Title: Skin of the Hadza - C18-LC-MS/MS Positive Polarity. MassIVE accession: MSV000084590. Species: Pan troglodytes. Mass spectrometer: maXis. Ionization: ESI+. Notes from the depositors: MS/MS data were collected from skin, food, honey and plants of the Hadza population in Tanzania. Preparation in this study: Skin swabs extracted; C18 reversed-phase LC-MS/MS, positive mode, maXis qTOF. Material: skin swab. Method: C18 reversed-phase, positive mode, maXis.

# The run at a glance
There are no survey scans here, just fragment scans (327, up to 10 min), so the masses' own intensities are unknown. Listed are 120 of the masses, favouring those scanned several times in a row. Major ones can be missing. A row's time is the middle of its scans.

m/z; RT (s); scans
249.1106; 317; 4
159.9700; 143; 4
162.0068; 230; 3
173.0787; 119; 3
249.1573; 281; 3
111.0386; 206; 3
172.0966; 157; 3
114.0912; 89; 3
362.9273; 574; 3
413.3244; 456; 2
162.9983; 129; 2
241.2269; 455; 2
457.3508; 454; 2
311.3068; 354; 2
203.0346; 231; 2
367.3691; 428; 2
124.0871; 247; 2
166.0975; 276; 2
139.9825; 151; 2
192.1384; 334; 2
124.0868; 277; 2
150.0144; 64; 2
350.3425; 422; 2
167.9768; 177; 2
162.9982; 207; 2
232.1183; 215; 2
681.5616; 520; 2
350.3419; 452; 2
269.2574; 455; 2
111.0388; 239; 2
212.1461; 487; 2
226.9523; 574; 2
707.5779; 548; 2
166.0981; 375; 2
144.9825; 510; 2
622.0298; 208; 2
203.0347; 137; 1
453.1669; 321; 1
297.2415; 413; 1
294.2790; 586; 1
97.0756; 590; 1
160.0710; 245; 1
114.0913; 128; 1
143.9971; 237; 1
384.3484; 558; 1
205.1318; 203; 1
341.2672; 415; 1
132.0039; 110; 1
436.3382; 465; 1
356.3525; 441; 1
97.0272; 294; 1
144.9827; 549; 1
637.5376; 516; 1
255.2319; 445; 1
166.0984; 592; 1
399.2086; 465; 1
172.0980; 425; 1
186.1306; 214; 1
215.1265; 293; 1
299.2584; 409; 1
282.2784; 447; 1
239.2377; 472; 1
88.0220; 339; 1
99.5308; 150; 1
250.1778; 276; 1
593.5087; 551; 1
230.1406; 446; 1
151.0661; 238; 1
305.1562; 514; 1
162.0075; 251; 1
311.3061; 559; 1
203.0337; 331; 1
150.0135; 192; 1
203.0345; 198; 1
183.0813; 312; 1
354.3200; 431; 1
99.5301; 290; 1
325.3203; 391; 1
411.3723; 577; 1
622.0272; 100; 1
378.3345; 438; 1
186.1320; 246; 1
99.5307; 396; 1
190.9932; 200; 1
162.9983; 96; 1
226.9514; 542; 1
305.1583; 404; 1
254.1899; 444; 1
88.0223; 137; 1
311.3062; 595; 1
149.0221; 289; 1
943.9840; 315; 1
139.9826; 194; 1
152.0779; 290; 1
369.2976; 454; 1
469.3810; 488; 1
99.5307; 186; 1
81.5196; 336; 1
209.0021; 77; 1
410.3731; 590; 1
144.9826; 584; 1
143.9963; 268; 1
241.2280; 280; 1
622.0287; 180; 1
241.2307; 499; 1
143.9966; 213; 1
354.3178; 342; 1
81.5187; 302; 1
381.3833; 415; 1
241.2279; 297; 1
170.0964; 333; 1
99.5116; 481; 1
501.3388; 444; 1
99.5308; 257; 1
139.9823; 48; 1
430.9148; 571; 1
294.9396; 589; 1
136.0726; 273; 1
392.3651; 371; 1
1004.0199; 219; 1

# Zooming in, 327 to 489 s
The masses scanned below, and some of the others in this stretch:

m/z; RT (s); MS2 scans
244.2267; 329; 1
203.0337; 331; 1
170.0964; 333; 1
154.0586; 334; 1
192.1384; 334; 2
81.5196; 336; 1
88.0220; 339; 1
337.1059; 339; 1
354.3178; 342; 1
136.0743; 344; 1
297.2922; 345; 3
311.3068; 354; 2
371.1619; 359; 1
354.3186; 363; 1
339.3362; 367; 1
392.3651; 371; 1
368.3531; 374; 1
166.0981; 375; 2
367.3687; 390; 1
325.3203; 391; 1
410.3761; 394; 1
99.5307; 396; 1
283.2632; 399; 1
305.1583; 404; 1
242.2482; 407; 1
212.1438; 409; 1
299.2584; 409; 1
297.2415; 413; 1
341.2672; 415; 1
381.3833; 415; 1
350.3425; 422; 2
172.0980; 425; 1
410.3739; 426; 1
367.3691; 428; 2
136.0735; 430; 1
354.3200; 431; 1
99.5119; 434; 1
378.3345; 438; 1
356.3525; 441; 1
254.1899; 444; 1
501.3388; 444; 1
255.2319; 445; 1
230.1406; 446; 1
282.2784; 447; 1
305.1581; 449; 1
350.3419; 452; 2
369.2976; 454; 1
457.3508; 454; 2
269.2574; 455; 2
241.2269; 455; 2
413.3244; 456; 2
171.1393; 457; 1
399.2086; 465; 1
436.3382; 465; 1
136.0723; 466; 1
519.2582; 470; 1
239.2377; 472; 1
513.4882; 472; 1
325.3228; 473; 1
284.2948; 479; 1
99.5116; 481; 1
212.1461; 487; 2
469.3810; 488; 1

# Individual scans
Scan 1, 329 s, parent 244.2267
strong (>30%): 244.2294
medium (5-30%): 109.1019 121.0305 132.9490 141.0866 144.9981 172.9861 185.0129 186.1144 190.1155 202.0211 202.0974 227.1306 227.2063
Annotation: Tentative composition C14H30NO2+. This scan alone may not settle the call. Some main peaks are unassigned, so the spectrum may be mixed.

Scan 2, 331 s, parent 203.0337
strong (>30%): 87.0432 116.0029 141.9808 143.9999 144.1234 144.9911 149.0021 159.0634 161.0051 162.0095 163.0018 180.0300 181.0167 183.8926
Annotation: Losses from the precursor: 3 H2O to 149.0021. No formula scored well. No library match.

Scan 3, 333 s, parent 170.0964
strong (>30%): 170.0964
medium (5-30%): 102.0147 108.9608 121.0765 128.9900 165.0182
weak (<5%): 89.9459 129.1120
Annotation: The ion is C12H12N+. This scan alone may not settle the call.

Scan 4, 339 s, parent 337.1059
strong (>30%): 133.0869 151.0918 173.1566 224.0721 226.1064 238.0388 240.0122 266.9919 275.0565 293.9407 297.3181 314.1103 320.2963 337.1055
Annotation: Tentative composition C18H18NaO5+. This ion alone may not settle the call. Some main peaks are unassigned, so the spectrum may be mixed.

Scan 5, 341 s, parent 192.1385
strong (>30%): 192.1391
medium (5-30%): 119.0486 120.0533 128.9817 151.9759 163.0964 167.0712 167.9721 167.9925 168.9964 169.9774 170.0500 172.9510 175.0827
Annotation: Tentative composition C12H18NO+. This scan alone may not settle the call. Some main peaks are unassigned, so the spectrum may be mixed.

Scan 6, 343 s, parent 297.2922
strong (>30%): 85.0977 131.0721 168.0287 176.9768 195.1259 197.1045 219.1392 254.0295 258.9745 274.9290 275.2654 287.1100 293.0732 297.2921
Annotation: Tentative composition C18H37N2O+. This scan alone may not settle the call. Some main peaks are unassigned, so the spectrum may be mixed.

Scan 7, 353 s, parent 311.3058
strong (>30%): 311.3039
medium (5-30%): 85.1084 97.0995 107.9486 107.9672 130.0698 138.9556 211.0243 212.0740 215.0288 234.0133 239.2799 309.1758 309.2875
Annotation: Tentative composition C19H39N2O+. This scan alone may not settle the call. Some main peaks are unassigned, so the spectrum may be mixed.

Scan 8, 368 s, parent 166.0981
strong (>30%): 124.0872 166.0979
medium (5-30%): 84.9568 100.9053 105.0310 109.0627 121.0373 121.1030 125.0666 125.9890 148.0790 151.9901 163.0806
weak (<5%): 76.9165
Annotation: Tentative composition C8H12N3O+. This scan alone may not settle the call.

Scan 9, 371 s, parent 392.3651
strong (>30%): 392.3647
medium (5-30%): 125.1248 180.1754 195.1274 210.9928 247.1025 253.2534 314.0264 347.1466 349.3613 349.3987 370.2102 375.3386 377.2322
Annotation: Losses from the precursor: NH3 to 375.3386, HNCO to 349.3613. No formula scored well. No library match.

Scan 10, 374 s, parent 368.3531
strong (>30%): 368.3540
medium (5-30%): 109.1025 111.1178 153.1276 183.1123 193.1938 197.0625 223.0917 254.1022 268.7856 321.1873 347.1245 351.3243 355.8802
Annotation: Tentative composition C23H46NO2+.

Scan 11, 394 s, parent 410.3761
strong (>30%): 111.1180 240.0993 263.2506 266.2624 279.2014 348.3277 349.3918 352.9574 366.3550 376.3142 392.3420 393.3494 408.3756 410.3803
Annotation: Losses from the precursor: NH3 to 393.3494. Candidate ion formulas, none certain: C24H48N3O2+, score 0.80. Top candidate: [M+H]+ of C24H47N3O2. Assuming C24H48N3O2+: peaks explained: 393.3494 C24H45N2O2+, 348.3277 C23H42NO+, 263.2506 C17H31N2+, 111.1180 C8H15+. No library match.

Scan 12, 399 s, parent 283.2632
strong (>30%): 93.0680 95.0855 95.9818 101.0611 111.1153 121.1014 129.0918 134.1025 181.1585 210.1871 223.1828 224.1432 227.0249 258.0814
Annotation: The ion is C18H35O2+. Some main peaks are unassigned, so the spectrum may be mixed.

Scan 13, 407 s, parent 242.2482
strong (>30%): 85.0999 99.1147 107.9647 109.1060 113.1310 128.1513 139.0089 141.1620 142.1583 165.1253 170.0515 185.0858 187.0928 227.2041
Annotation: The ion is C15H32NO+. This scan alone may not settle the call. Some main peaks are unassigned, so the spectrum may be mixed.

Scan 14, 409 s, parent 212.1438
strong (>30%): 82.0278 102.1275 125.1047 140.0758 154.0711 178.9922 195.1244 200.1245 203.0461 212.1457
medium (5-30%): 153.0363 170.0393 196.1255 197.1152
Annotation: Tentative composition C15H18N+. This scan alone may not settle the call. Some main peaks are unassigned, so the spectrum may be mixed.

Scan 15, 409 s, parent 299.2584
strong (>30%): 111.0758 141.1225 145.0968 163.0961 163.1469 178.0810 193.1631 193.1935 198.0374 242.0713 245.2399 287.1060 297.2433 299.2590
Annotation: Tentative composition C18H35O3+. Some main peaks are unassigned, so the spectrum may be mixed.

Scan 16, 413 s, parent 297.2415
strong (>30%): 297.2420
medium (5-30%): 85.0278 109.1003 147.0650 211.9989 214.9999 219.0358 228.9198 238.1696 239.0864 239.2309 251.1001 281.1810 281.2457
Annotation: The ion is C18H33O3+. This scan alone may not settle the call.

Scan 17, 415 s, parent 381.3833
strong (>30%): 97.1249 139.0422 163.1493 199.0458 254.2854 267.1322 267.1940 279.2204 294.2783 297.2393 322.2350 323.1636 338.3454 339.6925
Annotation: Low-mass fragments fit 163.1493 C12H19+. No formula scored well. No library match.

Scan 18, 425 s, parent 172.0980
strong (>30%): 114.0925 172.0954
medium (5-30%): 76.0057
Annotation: C8H14NO3+; most likely C8H13NO3 as [M+H]+. No structure assigned. This scan alone may not settle the call.
Annotated peaks: 114.0925: C6H12NO+ (C2H2O2 lost); 172.0954: precursor

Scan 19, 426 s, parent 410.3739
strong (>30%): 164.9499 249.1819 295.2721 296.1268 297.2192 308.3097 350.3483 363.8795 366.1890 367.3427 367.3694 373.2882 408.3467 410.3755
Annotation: Losses from the precursor: HNCO to 367.3694. No formula scored well. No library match.

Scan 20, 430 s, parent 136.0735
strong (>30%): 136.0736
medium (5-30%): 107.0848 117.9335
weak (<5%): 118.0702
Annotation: Tentative composition C6H11NNaO+.

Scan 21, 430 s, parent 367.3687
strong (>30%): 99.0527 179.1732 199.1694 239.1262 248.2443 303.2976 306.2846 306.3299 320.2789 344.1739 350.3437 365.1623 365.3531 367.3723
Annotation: Tentative composition C23H47N2O+. Some main peaks are unassigned, so the spectrum may be mixed.

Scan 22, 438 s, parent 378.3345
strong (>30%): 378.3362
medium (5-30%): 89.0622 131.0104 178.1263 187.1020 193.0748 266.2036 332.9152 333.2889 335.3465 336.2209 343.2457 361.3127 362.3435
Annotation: The ion is C22H45NNaO2+. This ion alone may not settle the call. Some main peaks are unassigned, so the spectrum may be mixed.

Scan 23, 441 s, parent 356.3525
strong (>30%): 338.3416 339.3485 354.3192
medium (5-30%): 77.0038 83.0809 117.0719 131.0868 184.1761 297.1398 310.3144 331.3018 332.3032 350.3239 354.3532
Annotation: C22H46NO2+; most likely C22H45NO2 as [M+H]+. No structure assigned.
Annotated peaks: 338.3416: C22H44NO+ (H2O lost)

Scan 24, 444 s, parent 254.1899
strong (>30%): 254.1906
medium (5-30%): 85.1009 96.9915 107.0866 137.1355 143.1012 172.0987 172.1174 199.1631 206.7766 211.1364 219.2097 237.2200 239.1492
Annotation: Low-mass fragments fit 107.0866 C8H11+. No formula scored well. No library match.

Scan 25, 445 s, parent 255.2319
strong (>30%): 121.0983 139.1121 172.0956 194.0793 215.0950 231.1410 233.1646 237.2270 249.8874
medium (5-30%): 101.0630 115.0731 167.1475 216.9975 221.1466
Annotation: Tentative composition C16H31O2+. Some main peaks are unassigned, so the spectrum may be mixed.

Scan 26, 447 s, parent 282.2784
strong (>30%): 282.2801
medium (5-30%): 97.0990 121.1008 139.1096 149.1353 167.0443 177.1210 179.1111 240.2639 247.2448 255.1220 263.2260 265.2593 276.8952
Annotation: The ion is C18H36NO+. This scan alone may not settle the call. Some main peaks are unassigned, so the spectrum may be mixed.

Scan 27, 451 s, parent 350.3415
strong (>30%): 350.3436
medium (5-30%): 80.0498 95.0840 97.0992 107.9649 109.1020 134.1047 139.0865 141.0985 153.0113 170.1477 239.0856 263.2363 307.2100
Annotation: Low-mass fragments fit 109.1020 C8H13+, 80.0498 C5H6N+. No formula scored well. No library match.

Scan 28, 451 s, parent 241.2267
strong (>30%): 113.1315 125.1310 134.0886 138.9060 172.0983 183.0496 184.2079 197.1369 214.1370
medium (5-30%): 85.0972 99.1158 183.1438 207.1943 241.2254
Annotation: Low-mass fragments fit 113.1315 C8H17+, 99.1158 C7H15+. No formula scored well. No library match.

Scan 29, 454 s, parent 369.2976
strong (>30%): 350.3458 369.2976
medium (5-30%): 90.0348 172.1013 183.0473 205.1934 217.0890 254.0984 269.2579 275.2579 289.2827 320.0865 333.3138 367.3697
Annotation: Tentative composition C20H42NaO4+. This ion alone may not settle the call. Some main peaks are unassigned, so the spectrum may be mixed.

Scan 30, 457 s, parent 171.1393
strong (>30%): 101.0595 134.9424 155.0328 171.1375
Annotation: Tentative composition C10H19O2+.

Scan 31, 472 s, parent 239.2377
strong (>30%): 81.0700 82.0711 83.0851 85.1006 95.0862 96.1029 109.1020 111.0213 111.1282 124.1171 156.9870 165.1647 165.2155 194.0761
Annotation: The ion is C16H31O+. Some main peaks are unassigned, so the spectrum may be mixed.

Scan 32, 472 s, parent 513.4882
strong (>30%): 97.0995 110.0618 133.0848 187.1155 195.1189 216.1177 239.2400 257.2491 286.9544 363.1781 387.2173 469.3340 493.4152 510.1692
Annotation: Tentative composition C32H65O4+. Some main peaks are unassigned, so the spectrum may be mixed.

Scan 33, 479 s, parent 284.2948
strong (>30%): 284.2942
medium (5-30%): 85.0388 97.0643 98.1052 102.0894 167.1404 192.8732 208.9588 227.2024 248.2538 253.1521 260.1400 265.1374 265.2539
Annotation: Tentative composition C18H38NO+. This scan alone may not settle the call.

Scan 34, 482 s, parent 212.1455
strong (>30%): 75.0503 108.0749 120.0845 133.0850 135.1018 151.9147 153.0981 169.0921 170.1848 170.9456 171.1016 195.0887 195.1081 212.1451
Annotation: Tentative composition C15H18N+. This scan alone may not settle the call. Some main peaks are unassigned, so the spectrum may be mixed.

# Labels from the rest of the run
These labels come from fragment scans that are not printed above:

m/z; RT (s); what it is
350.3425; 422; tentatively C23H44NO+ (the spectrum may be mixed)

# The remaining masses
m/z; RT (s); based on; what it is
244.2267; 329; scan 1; tentatively C14H30NO2+ (the spectrum may be mixed)
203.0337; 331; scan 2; unlabelled
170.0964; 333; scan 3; probably C12H12N+
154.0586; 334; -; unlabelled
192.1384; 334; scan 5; tentatively C12H18NO+ (the spectrum may be mixed)
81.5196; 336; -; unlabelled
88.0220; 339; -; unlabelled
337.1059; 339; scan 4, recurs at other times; tentatively C18H18NaO5+ (the spectrum may be mixed) (perhaps background, or a peak's tail)
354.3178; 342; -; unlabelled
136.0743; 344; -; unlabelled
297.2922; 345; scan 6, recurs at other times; tentatively C18H37N2O+ (the spectrum may be mixed) (perhaps background, or a peak's tail)
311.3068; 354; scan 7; tentatively C19H39N2O+ (the spectrum may be mixed)
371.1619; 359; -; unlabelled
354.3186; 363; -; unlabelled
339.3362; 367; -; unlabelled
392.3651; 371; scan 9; unlabelled
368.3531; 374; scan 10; tentatively C23H46NO2+
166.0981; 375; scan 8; tentatively C8H12N3O+
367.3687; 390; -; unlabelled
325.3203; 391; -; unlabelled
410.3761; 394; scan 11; unlabelled
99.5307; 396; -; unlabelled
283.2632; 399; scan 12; probably C18H35O2+ (the spectrum may be mixed)
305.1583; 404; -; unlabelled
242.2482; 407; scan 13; probably C15H32NO+ (the spectrum may be mixed)
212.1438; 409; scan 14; tentatively C15H18N+ (the spectrum may be mixed)
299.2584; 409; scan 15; tentatively C18H35O3+ (the spectrum may be mixed)
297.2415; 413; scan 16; probably C18H33O3+
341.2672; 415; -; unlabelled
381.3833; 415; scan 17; unlabelled
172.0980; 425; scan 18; probably C8H13NO3 [M+H]+
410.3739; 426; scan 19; unlabelled
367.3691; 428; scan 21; tentatively C23H47N2O+ (the spectrum may be mixed)
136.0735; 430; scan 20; tentatively C6H11NNaO+
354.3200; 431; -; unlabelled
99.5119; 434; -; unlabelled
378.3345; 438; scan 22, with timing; probably [M+Na]+ of the molecule that gives 356.3525 (C22H45NO2)
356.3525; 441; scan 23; probably C22H45NO2 [M+H]+
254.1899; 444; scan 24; unlabelled
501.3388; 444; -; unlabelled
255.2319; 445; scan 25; tentatively C16H31O2+ (the spectrum may be mixed)
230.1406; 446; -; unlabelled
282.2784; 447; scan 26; probably C18H36NO+ (the spectrum may be mixed)
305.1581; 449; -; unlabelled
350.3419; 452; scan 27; unlabelled
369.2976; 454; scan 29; tentatively C20H42NaO4+ (the spectrum may be mixed)
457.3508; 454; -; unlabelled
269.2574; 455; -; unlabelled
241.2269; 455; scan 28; unlabelled
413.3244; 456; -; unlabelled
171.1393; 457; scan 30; tentatively C10H19O2+
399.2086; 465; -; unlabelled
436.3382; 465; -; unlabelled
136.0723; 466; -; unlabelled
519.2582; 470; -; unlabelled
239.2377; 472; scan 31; probably C16H31O+ (the spectrum may be mixed)
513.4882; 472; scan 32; tentatively C32H65O4+ (the spectrum may be mixed)
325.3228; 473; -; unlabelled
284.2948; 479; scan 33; tentatively C18H38NO+
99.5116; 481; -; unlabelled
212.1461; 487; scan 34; tentatively C15H18N+ (the spectrum may be mixed)
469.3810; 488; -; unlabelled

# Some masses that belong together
- At 441 s, 2 masses probably come from one molecule, C22H45NO2: 356.3525 [M+H]+ and 378.3345 [M+Na]+.